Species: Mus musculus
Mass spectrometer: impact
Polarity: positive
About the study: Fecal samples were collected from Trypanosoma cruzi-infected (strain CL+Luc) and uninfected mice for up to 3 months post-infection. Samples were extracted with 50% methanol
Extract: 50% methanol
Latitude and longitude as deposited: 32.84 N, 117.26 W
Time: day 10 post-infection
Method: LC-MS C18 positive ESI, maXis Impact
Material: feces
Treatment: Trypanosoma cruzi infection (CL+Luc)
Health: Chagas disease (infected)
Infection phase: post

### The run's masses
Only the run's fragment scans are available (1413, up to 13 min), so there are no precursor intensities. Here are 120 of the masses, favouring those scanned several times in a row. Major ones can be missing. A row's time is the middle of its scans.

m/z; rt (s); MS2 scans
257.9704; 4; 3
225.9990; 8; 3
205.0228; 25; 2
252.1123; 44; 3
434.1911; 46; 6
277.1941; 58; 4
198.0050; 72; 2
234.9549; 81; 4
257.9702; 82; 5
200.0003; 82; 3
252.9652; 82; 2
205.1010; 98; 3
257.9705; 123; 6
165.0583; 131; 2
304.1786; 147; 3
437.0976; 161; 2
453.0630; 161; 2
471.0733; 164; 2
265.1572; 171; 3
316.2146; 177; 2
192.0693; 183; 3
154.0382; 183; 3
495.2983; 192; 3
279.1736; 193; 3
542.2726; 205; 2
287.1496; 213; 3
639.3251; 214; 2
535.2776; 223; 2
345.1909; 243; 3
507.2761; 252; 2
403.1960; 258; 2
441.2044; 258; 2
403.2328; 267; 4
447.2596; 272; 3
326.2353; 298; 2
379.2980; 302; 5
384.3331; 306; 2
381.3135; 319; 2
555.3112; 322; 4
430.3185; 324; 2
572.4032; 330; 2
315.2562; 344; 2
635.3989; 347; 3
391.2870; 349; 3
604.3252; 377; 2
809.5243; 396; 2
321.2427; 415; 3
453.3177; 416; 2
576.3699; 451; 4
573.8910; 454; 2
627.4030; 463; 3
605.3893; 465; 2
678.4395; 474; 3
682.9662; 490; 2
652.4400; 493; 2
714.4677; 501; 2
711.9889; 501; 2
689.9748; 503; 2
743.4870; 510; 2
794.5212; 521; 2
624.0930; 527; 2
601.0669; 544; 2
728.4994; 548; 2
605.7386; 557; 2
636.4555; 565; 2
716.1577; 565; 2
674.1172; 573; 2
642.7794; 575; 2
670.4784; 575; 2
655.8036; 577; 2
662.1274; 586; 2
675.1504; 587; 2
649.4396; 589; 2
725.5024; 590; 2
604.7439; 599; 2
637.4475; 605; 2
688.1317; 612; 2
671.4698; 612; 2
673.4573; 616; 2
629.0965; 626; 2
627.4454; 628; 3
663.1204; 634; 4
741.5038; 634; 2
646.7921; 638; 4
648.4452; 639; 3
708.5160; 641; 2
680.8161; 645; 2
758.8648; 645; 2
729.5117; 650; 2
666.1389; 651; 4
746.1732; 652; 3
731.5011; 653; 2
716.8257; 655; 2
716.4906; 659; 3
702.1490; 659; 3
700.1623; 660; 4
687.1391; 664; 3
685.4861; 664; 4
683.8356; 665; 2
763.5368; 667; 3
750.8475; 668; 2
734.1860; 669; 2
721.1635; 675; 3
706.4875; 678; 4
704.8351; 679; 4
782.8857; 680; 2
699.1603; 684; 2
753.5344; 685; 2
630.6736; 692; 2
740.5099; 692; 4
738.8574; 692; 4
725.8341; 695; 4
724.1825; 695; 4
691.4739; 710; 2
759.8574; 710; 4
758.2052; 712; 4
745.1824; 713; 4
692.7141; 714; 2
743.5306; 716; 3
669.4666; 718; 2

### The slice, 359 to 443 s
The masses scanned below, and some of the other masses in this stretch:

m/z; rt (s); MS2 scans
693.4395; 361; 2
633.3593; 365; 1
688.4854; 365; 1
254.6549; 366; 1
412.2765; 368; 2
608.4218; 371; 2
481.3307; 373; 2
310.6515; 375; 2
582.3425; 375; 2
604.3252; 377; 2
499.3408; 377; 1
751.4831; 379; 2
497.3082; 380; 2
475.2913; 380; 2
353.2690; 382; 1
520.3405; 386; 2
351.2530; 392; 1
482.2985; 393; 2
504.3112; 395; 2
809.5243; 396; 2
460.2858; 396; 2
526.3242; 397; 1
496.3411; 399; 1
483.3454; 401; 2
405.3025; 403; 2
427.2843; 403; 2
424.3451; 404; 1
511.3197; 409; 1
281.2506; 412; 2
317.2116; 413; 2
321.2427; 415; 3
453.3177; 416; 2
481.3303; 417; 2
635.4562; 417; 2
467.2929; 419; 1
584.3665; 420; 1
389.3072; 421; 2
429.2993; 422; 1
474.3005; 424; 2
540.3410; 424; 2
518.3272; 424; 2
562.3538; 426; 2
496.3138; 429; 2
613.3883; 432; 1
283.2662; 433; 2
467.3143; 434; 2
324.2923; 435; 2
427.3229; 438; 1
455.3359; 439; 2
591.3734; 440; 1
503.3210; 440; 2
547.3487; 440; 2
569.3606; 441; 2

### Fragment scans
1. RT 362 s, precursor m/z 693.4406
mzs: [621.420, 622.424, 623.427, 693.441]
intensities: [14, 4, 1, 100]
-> C33H66NaO13+; most likely C33H66O13 as [M+Na]+. No structure assigned. This ion alone may not settle the call. Estimated probability 0.86.

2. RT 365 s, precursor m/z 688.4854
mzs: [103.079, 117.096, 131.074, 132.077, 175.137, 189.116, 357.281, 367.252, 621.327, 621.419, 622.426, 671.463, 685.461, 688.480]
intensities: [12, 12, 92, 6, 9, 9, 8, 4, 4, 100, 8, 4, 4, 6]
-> Elutes with scan 1, and together they fit one molecule, C33H66O13, as [M+Na]+ there and [M+NH4]+ here. The ion is then C33H70NO13+.
Fragment ions:
  m/z 357.281 C24H37O2+
  m/z 367.252 C21H35O5+
  m/z 621.419 C32H61O11+
  m/z 671.463 C33H67O13+ (NH3 lost)
  m/z 688.480 C33H70NO13+ precursor

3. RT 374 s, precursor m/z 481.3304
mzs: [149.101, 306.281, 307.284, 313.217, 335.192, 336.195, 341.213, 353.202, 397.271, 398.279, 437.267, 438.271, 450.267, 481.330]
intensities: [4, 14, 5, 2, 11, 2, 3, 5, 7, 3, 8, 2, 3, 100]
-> Formula: undetermined. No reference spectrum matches.

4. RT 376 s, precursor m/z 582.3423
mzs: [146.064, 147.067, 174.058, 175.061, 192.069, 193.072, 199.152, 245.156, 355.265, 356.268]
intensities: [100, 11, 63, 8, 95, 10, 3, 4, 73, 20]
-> The ion is C34H48NO7+. This scan alone may not settle the call.

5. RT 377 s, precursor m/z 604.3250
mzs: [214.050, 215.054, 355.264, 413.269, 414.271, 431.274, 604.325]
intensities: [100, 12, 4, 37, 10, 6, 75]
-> Tentative composition C34H47NNaO7+. Estimated probability 0.64.
Chance of each structure for C34H47NO7 [M+Na]+:
  CC(CCC(=O)O)C1CCC2C3C(O)CC4CC(OC(=O)CC5C(=O)Nc6ccccc65)CCC4(C)C3CC(O)C12C (in silico) 23%
  none of these 77%

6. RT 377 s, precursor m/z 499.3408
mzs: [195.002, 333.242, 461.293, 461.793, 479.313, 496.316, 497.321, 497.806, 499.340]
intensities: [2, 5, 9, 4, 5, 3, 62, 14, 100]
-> Formula candidates: C26H47N2O7+ 0.35. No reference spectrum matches.

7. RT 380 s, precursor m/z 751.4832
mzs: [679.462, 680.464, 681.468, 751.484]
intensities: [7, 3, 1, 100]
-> Tentative composition C36H72NaO14+. This ion alone may not settle the call. Estimated probability 0.79.

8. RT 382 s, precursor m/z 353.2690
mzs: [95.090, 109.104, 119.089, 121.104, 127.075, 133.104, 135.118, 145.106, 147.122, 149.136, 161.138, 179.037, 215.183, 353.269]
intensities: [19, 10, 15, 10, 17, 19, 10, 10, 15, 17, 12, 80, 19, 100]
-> Tentative composition C21H37O4+. This scan alone may not settle the call. Much of the strong signal is not assigned to this ion.

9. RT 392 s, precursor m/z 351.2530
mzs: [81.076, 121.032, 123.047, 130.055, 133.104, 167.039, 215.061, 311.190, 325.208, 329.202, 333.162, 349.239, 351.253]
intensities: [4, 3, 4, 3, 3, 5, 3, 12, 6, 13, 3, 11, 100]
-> The ion is C19H36NaO4+. This ion alone may not settle the call.

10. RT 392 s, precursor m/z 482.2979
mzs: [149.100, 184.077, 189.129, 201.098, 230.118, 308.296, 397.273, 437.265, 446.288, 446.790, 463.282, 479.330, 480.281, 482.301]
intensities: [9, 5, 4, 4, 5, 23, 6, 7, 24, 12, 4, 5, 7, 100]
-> Formula: undetermined. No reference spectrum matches.

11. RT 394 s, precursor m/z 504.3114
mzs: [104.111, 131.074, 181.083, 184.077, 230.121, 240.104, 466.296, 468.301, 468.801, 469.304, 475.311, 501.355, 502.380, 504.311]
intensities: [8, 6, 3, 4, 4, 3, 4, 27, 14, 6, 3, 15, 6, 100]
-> Tentative composition C25H47NO7P+. May be an in-source fragment.

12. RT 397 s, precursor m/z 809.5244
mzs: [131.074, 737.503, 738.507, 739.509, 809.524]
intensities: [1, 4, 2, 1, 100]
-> Tentative composition C39H78NaO15+. This ion alone may not settle the call. Estimated probability 0.74.

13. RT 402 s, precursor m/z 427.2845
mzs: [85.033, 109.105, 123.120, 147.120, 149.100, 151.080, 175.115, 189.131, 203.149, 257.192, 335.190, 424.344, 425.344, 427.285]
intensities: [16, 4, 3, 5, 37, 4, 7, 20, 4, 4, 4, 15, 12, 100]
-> Tentative composition C25H40NaO4+. This ion alone may not settle the call. Much of the strong signal is not assigned to this ion.

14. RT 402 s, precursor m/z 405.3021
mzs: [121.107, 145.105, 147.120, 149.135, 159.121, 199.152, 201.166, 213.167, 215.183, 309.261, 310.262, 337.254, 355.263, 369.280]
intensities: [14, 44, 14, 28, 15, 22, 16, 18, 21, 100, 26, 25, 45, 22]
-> [M+H]+ of C25H40O4; best candidate, uncertain: methyl (3alpha)-3-hydroxy-12-oxocholan-24-oate, COC(=O)CCC(C)C1CCC2C3CCC4CC(O)CCC4(C)C3CC(=O)C12C. Estimated probability 0.52. Likely class: Steroids and steroid derivatives.
Fragment ions:
  m/z 149.135 C11H17+
  m/z 201.166 C15H21+
  m/z 213.167 C16H21+
  m/z 309.261 C23H33+
  m/z 337.254 C24H33O+
  m/z 355.263 C24H35O2+
  m/z 369.280 C25H37O2+ (2 H2O lost)
Chance of each structure for C25H40O4 [M+H]+:
  methyl (3alpha)-3-hydroxy-12-oxocholan-24-oate, COC(=O)CCC(C)C1CCC2C3CCC4CC(O)CCC4(C)C3CC(=O)C12C 52%
  COC1CCC2(C)C(CCC3C2CC(=O)C2(C)C(C(C)CCC(=O)O)CCC32)C1 9%
  COC(=O)CCC(C)C1CCC2C3CCC4CCCCC4(C)C3C(O)C(=O)C12C 8%
  COC(=O)CCC(C)C1CCC2C3C(=O)CC4CC(O)CCC4(C)C3CCC12C 4%
  none of these 27%

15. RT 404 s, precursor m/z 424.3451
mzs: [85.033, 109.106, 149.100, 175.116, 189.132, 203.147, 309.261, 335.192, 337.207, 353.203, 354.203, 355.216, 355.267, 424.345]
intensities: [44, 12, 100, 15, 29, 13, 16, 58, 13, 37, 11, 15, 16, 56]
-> Tentative composition C25H46NO4+. This scan alone may not settle the call. Much of the strong signal is not assigned to this ion.

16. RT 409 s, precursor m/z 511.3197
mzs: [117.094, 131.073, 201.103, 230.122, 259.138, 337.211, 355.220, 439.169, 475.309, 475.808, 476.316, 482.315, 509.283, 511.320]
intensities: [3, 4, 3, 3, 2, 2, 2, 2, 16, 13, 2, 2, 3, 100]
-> Tentative composition C26H49NaO6P+. This ion alone may not settle the call.

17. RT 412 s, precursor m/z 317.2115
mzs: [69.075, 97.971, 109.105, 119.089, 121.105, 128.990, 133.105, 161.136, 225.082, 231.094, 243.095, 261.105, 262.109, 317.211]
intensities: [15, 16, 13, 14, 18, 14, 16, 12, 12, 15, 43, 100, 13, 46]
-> The ion is C20H29O3+. This scan alone may not settle the call. Much of the strong signal is not assigned to this ion.

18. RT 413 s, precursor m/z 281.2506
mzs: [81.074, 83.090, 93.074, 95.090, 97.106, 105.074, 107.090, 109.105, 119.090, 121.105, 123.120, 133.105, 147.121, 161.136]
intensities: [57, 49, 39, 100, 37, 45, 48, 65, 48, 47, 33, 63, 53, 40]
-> The ion is C18H33O2+. Much of the strong signal is not assigned to this ion.

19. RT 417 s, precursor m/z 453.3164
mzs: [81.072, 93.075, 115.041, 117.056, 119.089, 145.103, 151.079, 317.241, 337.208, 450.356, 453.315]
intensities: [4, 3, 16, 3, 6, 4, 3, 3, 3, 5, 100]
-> Formula: undetermined. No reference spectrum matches.

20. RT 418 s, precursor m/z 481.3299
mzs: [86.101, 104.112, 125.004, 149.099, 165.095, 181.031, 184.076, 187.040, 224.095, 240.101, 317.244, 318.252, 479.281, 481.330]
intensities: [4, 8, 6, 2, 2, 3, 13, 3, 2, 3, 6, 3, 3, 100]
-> Formula: undetermined. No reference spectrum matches.

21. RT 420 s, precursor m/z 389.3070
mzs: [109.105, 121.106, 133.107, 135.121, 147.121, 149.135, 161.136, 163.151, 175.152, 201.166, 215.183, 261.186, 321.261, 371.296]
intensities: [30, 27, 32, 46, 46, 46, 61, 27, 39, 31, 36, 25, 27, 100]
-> Likely Methyl Deoxycholate, COC(=O)CCC(C)C1CCC2C3CCC4CC(O)CCC4(C)C3CC(O)C12C or a close isomer (C25H42O4, [M+H-H2O]+). Much of the strong signal is not assigned to this ion.

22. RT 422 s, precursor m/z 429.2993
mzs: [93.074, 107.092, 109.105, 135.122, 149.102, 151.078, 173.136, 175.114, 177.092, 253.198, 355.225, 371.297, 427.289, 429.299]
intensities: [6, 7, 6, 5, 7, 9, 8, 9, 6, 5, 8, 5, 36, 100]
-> Tentative composition C25H42NaO4+. This scan alone may not settle the call.

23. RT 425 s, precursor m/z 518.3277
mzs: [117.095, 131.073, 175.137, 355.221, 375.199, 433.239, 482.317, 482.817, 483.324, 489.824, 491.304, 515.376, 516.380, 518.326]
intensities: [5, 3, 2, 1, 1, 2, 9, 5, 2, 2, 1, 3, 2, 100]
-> Tentative composition C26H49NO7P+. This scan alone may not settle the call.

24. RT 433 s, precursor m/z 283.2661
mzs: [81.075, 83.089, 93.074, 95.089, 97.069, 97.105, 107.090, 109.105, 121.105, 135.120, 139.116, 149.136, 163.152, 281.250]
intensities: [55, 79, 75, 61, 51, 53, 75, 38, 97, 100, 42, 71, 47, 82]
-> Tentative composition C18H35O2+. This scan alone may not settle the call. Much of the strong signal is not assigned to this ion.

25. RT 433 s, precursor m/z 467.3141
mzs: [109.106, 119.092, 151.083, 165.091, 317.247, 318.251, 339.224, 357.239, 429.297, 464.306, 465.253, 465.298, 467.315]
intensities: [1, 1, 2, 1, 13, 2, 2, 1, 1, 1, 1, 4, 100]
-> Tentative composition C28H44NaO4+. This scan alone may not settle the call. Estimated probability 0.78.
Fragment ions:
  m/z 357.239 C21H34NaO3+
  m/z 429.297 C25H42NaO4+ (C3H2 lost)
  m/z 467.315 C28H44NaO4+ precursor

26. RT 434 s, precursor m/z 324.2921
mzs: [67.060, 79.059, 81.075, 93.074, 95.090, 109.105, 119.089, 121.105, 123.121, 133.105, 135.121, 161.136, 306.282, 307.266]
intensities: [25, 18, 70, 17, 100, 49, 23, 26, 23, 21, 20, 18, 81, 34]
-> Tentative composition C20H38NO2+. This scan alone may not settle the call. Much of the strong signal is not assigned to this ion.

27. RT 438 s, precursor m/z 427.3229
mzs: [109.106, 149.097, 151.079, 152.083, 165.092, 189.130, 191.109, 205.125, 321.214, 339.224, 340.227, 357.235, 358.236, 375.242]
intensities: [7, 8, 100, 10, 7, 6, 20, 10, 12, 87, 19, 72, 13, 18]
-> Tentative composition C28H43O3+. Much of the strong signal is not assigned to this ion.

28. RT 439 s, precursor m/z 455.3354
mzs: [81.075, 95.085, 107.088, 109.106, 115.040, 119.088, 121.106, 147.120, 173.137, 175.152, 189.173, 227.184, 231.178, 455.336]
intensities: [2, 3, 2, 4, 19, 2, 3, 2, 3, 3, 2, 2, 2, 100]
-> The ion is C24H48NaO6+. This scan alone may not settle the call.

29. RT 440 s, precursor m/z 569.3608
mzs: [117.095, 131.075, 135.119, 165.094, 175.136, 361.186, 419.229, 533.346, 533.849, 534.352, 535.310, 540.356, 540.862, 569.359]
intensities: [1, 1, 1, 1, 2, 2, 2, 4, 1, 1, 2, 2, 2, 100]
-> Formula: undetermined. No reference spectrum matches.

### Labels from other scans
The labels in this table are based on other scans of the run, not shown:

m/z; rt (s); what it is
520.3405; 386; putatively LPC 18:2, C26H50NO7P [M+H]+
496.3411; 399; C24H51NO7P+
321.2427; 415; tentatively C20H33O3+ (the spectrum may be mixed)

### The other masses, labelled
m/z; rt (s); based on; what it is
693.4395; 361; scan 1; probably C33H66O13 [M+Na]+
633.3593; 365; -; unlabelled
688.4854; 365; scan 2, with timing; probably [M+NH4]+ of the molecule that gives 693.4395 (C33H66O13)
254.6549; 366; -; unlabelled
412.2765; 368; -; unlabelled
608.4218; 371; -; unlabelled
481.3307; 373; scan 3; unlabelled
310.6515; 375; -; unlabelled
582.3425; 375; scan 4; probably C34H48NO7+
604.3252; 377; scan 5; tentatively C34H47NNaO7+
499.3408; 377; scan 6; unlabelled
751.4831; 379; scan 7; tentatively C36H72NaO14+
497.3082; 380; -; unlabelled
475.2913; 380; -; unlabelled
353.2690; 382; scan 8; tentatively C21H37O4+ (the spectrum may be mixed)
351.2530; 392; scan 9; probably C19H36NaO4+
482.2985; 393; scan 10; unlabelled
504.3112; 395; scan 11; tentatively C25H47NO7P+
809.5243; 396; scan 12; tentatively C39H78NaO15+
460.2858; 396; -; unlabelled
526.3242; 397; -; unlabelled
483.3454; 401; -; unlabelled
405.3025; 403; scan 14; tentatively methyl (3alpha)-3-hydroxy-12-oxocholan-24-oate, C25H40O4 [M+H]+
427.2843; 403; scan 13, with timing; probably [M+Na]+ of the molecule that gives 405.3025 (C25H40O4)
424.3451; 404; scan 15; tentatively C25H46NO4+ (the spectrum may be mixed)
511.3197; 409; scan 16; tentatively C26H49NaO6P+
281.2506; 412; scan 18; probably C18H33O2+ (the spectrum may be mixed)
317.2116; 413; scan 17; probably C20H29O3+ (the spectrum may be mixed)
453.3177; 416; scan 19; unlabelled
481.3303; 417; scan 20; unlabelled
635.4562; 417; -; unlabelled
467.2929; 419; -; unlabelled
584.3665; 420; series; likely a PEG-type polymer or detergent, in a series with steps of C2H4O
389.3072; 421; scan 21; likely Methyl Deoxycholate or an isomer, C25H42O4 [M+H-H2O]+ (the spectrum may be mixed)
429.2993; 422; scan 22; tentatively C25H42NaO4+
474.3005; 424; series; likely a PEG-type polymer or detergent, in a series with steps of C2H4O
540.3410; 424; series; likely a PEG-type polymer or detergent, in a series with steps of C2H4O
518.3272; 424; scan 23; tentatively C26H49NO7P+, in a PEG-type series, so probably a contaminant
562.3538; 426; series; likely a PEG-type polymer or detergent, in a series with steps of C2H4O
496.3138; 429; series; likely a PEG-type polymer or detergent, in a series with steps of C2H4O
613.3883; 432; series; likely a PEG-type polymer or detergent, in a series with steps of C2H4O
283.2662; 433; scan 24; tentatively C18H35O2+ (the spectrum may be mixed)
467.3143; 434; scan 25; tentatively C28H44NaO4+
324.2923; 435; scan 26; tentatively C20H38NO2+ (the spectrum may be mixed)
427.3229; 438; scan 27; tentatively C28H43O3+ (the spectrum may be mixed)
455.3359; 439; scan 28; probably C24H48NaO6+
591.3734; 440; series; likely a PEG-type polymer or detergent, in a series with steps of C2H4O
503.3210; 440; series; likely a PEG-type polymer or detergent, in a series with steps of C2H4O
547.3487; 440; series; likely a PEG-type polymer or detergent, in a series with steps of C2H4O
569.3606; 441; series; likely a PEG-type polymer or detergent, in a series with steps of C2H4O

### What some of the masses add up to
- At 361 s, 2 masses probably come from one molecule, C33H66O13: 693.4395 [M+Na]+ and 688.4854 [M+NH4]+.
- At 403 s, 2 masses probably come from one molecule, tentatively methyl (3alpha)-3-hydroxy-12-oxocholan-24-oate (C25H40O4): 405.3025 [M+H]+ and 427.2843 [M+Na]+.